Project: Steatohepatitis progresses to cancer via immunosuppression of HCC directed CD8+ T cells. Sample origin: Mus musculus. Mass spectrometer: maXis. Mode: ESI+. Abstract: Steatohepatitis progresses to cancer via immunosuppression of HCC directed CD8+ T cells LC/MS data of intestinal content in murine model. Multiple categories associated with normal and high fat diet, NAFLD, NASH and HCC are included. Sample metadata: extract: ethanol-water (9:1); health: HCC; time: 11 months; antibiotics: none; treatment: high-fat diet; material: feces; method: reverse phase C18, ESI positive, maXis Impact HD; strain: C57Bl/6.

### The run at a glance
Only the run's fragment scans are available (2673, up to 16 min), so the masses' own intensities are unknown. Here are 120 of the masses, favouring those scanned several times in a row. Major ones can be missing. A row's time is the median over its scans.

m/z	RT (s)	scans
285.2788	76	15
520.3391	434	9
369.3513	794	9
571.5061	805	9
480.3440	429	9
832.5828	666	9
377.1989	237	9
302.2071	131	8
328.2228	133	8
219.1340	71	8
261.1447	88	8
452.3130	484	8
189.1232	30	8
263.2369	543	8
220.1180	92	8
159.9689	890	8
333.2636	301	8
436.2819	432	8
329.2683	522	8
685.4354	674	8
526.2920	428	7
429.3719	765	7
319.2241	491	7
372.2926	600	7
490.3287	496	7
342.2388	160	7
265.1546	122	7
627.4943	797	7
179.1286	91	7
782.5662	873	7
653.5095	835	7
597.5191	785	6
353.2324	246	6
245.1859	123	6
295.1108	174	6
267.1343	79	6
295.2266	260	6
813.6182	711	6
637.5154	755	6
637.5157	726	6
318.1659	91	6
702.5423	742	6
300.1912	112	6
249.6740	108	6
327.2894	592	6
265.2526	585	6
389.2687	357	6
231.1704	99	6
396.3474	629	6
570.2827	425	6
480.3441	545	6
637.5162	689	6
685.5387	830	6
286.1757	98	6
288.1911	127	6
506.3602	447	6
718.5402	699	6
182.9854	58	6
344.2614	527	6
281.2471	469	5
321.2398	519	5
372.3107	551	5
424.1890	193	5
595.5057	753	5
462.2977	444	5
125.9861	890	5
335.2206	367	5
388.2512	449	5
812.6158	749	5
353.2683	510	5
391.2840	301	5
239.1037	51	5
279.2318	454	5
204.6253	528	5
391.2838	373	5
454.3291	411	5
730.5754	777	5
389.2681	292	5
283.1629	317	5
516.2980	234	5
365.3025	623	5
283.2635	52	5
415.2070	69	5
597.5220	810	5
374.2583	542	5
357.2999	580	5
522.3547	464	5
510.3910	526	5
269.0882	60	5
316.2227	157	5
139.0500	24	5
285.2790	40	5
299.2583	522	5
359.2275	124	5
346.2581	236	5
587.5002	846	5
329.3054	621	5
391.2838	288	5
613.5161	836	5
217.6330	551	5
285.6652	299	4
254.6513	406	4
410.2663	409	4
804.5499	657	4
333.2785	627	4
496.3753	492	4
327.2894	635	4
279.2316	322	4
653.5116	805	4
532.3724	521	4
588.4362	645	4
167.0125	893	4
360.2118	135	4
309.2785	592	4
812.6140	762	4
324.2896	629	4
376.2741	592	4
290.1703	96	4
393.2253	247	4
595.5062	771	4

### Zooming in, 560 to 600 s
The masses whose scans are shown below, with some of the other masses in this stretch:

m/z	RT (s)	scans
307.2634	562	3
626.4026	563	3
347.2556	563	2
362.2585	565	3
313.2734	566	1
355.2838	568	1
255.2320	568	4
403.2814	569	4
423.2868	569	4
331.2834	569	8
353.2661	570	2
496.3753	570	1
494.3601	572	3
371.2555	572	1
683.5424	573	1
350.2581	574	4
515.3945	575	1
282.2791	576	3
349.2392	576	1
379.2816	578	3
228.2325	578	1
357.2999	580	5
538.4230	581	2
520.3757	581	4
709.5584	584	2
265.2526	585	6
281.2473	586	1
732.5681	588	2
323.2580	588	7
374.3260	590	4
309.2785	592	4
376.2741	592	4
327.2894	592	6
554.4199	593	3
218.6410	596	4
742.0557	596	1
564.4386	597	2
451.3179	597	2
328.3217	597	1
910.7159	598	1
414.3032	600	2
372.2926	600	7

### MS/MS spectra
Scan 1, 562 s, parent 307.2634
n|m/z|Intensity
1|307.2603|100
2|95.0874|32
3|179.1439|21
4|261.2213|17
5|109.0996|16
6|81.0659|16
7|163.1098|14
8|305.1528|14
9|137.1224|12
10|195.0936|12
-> Precursor loses C2H6O to 261.2213.

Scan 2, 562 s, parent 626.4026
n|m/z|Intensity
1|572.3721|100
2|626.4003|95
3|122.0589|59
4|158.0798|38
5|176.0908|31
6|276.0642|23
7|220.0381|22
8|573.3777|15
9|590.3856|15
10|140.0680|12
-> Precursor loses 3 H2O to 572.3721.

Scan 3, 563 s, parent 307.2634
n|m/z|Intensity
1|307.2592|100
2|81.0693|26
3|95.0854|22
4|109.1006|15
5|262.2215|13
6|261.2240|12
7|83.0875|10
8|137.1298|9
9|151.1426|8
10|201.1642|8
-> Candidate ion formulas, none certain: C20H35O2+ 0.09. Low-mass fragments fit 109.1006 C8H13+, 95.0854 C7H11+, 81.0693 C6H9+.

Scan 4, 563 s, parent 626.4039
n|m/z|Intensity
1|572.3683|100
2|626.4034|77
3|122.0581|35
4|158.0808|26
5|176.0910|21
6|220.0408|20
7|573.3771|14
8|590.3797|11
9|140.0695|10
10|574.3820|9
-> Ion formula probably C37H56NO7+. (p = 0.61).
Peak formulas, by exact mass: 626.4034 C37H56NO7+ (precursor); 573.3771 C34H53O7+; 572.3683 C34H52O7+•; 176.0910 C7H14NO4+; 158.0808 C7H12NO3+; 140.0695 C7H10NO2+

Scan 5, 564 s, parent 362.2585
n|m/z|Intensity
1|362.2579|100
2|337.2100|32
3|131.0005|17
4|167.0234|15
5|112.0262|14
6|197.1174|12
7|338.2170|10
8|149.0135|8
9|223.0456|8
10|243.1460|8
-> Unassigned.

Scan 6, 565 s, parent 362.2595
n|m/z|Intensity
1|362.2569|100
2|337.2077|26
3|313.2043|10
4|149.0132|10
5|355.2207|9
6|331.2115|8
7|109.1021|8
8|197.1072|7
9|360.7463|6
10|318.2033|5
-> No annotation.

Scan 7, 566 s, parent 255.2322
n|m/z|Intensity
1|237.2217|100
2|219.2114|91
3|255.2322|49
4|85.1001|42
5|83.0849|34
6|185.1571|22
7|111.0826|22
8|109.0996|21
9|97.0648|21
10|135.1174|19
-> Composition C16H31O2+; not identified further. (p = 0.99).
Peak formulas, by exact mass: 255.2322 C16H31O2+ (precursor); 237.2217 C16H29O+; 219.2114 C16H27+; 135.1174 C10H15+; 97.0648 C6H9O+; 85.1001 C6H13+; 83.0849 C6H11+

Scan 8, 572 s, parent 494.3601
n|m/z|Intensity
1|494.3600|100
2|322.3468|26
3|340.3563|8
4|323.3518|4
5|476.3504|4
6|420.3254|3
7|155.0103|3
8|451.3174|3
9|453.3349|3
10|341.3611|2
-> [M+H]+ of LPE O-20:1, C25H52NO6P; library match, given at the level the spectrum supports. Class: ether lysophosphatidylethanolamine.
Peak formulas, by exact mass: 494.3600 C25H53NO6P+ (precursor); 476.3504 C25H51NO5P+; 340.3563 C22H46NO+; 322.3468 C22H44N+; 155.0103 C3H8O5P+

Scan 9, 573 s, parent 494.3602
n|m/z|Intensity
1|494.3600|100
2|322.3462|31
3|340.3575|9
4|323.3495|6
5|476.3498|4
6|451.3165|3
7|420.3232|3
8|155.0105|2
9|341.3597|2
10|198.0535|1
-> LPE O-20:1, C25H52NO6P, [M+H]+ (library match). (ether lysophosphatidylethanolamine).
Peak formulas, by exact mass: 494.3600 C25H53NO6P+ (precursor); 476.3498 C25H51NO5P+; 420.3232 C22H47NO4P+; 340.3575 C22H46NO+; 322.3462 C22H44N+; 155.0105 C3H8O5P+

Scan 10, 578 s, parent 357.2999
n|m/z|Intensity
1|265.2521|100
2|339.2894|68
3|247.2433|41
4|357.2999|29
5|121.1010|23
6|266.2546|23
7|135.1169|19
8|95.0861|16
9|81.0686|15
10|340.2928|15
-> C21H40O4, seen as [M+H]+: MG 18:1. Belongs to monoacylglycerol.
Peak formulas, by exact mass: 357.2999 C21H41O4+ (precursor); 339.2894 C21H39O3+; 265.2521 C18H33O+; 135.1169 C10H15+; 121.1010 C9H13+; 95.0861 C7H11+

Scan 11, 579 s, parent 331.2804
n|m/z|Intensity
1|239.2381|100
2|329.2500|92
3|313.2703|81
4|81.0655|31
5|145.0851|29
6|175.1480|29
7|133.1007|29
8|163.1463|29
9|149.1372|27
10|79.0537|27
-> Precursor loses H2O to 313.2703. Low-mass fragments fit 79.0537 C6H7+.

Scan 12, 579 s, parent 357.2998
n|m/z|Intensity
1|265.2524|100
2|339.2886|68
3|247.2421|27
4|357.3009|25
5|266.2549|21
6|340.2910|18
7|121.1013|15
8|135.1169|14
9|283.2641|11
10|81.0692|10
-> [M+H]+ of MG 18:1, C21H40O4; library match, given at the level the spectrum supports. Class: monoacylglycerol.
Peak formulas, by exact mass: 357.3009 C21H41O4+ (precursor); 339.2886 C21H39O3+; 265.2524 C18H33O+; 247.2421 C18H31+; 135.1169 C10H15+; 121.1013 C9H13+; 81.0692 C6H9+

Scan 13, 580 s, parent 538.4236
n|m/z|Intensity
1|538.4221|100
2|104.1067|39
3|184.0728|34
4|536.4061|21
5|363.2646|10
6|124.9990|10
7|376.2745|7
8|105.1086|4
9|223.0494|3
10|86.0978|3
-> Likely formula C28H60NO6P ([M+H]+, ion C28H61NO6P+). (p = 0.98). Likely class: Glycerophospholipids.
Peak formulas, by exact mass: 538.4221 C28H61NO6P+ (precursor); 363.2646 C19H40O4P+; 184.0728 C5H15NO4P+; 124.9990 C2H6O4P+; 104.1067 C5H14NO+

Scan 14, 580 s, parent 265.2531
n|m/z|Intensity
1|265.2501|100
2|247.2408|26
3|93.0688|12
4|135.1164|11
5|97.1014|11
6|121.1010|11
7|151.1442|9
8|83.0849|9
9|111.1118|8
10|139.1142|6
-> Low-mass fragments fit 135.1164 C10H15+, 121.1010 C9H13+, 97.1014 C7H13+, 83.0849 C6H11+.

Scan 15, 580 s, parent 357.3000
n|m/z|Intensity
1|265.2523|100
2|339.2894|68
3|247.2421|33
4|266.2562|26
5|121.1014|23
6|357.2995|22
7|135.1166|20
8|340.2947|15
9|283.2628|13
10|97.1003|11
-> [M+H]+ of MG 18:1, C21H40O4; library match, given at the level the spectrum supports. The chain is known only by its carbons and double bonds. (monoacylglycerol).
Peak formulas, by exact mass: 357.2995 C21H41O4+ (precursor); 339.2894 C21H39O3+; 283.2628 C18H35O2+; 265.2523 C18H33O+; 247.2421 C18H31+; 135.1166 C10H15+; 121.1014 C9H13+; 97.1003 C7H13+

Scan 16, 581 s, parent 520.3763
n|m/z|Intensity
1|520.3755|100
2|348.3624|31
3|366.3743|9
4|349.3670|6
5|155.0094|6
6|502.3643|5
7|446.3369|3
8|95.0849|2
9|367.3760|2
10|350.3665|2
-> Probably LPE O-22:2, C27H54NO6P, as [M+H]+. (p = 0.85).
Peak formulas, by exact mass: 520.3755 C27H55NO6P+ (precursor); 502.3643 C27H53NO5P+; 446.3369 C24H49NO4P+; 348.3624 C24H46N+; 155.0094 C3H8O5P+; 95.0849 C7H11+

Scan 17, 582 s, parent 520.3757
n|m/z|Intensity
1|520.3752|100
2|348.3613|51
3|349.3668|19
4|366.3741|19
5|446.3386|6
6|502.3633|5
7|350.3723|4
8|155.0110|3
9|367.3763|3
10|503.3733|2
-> Probably LPE O-22:2, C27H54NO6P, as [M+H]+. (p = 0.85).
Peak formulas, by exact mass: 520.3752 C27H55NO6P+ (precursor); 502.3633 C27H53NO5P+; 446.3386 C24H49NO4P+; 366.3741 C24H48NO+; 348.3613 C24H46N+; 155.0110 C3H8O5P+

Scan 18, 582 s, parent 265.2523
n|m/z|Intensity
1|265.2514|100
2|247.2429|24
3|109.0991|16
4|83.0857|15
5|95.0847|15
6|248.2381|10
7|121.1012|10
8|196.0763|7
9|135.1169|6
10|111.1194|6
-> Composition C18H33O+; not identified further.

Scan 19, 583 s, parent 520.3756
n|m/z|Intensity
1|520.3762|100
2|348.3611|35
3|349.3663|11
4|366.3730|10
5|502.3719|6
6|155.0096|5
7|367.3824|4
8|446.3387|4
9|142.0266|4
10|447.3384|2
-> Probably LPE O-22:2, C27H54NO6P, as [M+H]+. (p = 0.84).
Peak formulas, by exact mass: 520.3762 C27H55NO6P+ (precursor); 446.3387 C24H49NO4P+; 366.3730 C24H48NO+; 348.3611 C24H46N+; 155.0096 C3H8O5P+; 142.0266 C2H9NO4P+

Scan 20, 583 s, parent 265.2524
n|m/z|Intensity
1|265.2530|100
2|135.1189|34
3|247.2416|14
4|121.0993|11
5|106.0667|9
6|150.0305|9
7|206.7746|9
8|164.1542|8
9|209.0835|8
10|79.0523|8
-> Composition C18H33O+; not identified further. This scan alone may not settle the call.

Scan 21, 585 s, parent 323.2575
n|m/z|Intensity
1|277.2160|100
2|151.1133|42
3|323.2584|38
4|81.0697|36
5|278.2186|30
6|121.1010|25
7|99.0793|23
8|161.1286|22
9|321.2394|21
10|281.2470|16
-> Likely formula C20H34O3 ([M+H]+, ion C20H35O3+). (p = 0.83).
Peak formulas, by exact mass: 323.2584 C20H35O3+ (precursor); 281.2470 C18H33O2+; 277.2160 C18H29O2+; 121.1010 C9H13+; 81.0697 C6H9+

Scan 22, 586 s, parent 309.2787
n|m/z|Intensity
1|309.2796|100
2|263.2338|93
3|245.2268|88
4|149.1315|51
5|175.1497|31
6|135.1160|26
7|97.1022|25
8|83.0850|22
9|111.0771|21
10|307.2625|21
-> Composition C20H37O2+; not identified further.

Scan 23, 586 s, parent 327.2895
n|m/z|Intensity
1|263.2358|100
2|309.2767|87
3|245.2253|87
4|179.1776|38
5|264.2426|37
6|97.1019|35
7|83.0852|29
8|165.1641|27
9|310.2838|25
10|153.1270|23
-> Likely formula C20H38O3 ([M+H]+, ion C20H39O3+). (p = 0.73). Likely class: Fatty Acyls.
Peak formulas, by exact mass: 263.2358 C18H31O+; 245.2253 C18H29+; 165.1641 C12H21+; 153.1270 C10H17O+; 97.1019 C7H13+; 83.0852 C6H11+

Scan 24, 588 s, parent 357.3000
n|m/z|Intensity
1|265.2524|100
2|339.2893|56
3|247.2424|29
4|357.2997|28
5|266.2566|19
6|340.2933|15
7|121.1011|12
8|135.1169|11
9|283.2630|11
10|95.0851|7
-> [M+H]+ of MG 18:1, C21H40O4; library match, given at the level the spectrum supports. The chain is known only by its carbons and double bonds. (monoacylglycerol).
Peak formulas, by exact mass: 357.2997 C21H41O4+ (precursor); 339.2893 C21H39O3+; 283.2630 C18H35O2+; 265.2524 C18H33O+; 247.2424 C18H31+; 135.1169 C10H15+; 121.1011 C9H13+; 95.0851 C7H11+

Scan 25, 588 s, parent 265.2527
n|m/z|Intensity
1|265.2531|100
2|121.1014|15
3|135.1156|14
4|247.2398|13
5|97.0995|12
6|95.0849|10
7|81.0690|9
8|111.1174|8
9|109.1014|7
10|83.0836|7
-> Composition C18H33O+; not identified further. This scan alone may not settle the call.

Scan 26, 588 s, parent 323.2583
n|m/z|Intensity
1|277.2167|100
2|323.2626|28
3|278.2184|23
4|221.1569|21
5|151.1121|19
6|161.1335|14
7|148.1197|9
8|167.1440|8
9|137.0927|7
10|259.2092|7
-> Likely formula C20H34O3 ([M+H]+, ion C20H35O3+). (p = 0.80). Likely class: Fatty Acyls.
Possible structures for C20H34O3 [M+H]+ (probability): ethyl 9-(5-butyl-3-methylfuran-2-yl)nonanoate, CCCCc1cc(C)c(CCCCCCCCC(=O)OCC)o1: 15%; not listed: 85%
Peak formulas, by exact mass: 277.2167 C18H29O2+; 151.1121 C10H15O+

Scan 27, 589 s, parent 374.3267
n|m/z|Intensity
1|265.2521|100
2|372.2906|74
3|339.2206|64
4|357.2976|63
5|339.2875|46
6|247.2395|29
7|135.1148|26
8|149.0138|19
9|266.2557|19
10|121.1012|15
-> Composition C21H44NO4+; not identified further. This scan alone may not settle the call.

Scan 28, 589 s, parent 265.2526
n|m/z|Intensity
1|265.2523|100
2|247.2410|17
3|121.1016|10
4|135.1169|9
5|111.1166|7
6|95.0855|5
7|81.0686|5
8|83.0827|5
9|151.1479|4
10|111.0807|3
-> Composition C18H33O+; not identified further. May be an in-source fragment. (p = 1.00).
Peak formulas, by exact mass: 265.2523 C18H33O+ (precursor); 247.2410 C18H31+; 151.1479 C11H19+; 135.1169 C10H15+; 121.1016 C9H13+; 111.1166 C8H15+; 111.0807 C7H11O+; 95.0855 C7H11+

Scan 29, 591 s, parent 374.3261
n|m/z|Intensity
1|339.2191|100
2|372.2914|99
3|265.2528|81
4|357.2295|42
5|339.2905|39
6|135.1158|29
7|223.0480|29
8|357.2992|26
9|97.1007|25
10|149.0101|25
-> Composition C21H44NO4+; not identified further. This scan alone may not settle the call. Some main peaks are unassigned, so the spectrum may be mixed.

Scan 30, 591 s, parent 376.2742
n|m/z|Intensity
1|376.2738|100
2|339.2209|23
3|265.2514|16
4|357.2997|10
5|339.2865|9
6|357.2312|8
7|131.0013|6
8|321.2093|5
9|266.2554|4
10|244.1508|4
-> No confident match or formula.

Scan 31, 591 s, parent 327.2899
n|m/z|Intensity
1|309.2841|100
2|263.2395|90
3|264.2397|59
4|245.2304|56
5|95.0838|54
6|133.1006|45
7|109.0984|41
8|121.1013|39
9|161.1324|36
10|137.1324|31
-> Composition C20H39O3+; not identified further. This scan alone may not settle the call. Some main peaks are unassigned, so the spectrum may be mixed.

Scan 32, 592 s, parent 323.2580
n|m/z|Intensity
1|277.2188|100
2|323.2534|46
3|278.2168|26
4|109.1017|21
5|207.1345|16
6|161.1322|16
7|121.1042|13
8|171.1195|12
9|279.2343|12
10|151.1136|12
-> Ion formula probably C20H35O3+.

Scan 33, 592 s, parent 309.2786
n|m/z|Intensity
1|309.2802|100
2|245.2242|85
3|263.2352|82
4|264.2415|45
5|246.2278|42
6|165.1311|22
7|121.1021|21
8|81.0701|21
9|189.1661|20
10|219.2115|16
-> Elutes with scan 23, and the two masses fit one molecule, C20H38O3, as [M+H]+ there and [M+H-H2O]+ here. The ion is then C20H37O2+.

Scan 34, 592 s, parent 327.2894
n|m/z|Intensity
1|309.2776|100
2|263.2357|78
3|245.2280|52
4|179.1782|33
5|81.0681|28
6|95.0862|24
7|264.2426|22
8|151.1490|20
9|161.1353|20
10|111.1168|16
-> Composition C20H39O3+; not identified further. This scan alone may not settle the call. (p = 0.95).
Peak formulas, by exact mass: 309.2776 C20H37O2+; 263.2357 C18H31O+; 111.1168 C8H15+; 95.0862 C7H11+

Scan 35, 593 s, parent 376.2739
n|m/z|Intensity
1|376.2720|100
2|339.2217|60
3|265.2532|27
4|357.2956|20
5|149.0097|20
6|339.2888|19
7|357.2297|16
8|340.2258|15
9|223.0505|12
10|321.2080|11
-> Unknown.

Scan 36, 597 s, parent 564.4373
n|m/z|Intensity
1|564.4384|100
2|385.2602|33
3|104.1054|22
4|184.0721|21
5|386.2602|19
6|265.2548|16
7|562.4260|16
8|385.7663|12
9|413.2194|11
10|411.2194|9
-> Ion formula probably C30H63NO6P+.

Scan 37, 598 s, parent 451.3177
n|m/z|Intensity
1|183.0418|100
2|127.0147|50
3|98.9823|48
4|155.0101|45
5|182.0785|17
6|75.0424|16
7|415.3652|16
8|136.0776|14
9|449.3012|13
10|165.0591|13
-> Ion formula probably C23H48O6P+. (p = 0.57).
Peak formulas, by exact mass: 183.0418 C5H12O5P+; 155.0101 C3H8O5P+; 127.0147 C2H8O4P+

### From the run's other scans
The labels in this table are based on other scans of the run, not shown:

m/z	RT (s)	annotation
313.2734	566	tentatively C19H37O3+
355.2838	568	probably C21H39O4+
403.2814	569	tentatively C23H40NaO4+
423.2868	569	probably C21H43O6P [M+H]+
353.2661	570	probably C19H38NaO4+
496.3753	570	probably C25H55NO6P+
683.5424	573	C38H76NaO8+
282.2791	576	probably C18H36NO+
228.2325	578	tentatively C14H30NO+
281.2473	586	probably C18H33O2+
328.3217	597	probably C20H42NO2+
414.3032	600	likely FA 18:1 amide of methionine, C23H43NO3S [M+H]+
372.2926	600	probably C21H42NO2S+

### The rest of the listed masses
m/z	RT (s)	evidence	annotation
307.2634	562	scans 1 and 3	unknown
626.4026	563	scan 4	tentatively C37H56NO7+
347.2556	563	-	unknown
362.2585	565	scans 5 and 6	unknown
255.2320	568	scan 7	C16H31O2+
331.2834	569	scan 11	unknown
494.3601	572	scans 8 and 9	putatively LPE O-20:1, C25H52NO6P [M+H]+
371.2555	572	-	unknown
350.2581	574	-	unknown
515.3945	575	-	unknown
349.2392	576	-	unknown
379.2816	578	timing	probably [M+Na]+ of the molecule that gives 357.2999 (putatively MG 18:1)
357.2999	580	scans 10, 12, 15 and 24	putatively MG 18:1, C21H40O4 [M+H]+
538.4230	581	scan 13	probably C28H60NO6P [M+H]+
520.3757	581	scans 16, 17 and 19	likely LPE O-22:2, C27H54NO6P [M+H]+
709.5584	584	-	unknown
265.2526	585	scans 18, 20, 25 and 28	probably C18H33O+
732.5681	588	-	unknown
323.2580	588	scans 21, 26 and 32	probably C20H34O3 [M+H]+
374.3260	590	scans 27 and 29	probably C21H44NO4+
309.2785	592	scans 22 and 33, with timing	probably [M+H-H2O]+ of the molecule that gives 327.2894 (C20H38O3)
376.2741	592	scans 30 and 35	unknown
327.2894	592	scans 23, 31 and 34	probably C20H38O3 [M+H]+
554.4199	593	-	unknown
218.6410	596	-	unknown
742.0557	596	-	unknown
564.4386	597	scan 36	tentatively C30H63NO6P+
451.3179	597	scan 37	tentatively C23H48O6P+
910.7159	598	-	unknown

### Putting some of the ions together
- At 580 s, 2 masses probably come from one molecule, putatively MG 18:1 (C21H40O4): 357.2999 [M+H]+ and 379.2816 [M+Na]+.
- At 592 s, 2 masses probably come from one molecule, C20H38O3: 327.2894 [M+H]+ and 309.2785 [M+H-H2O]+.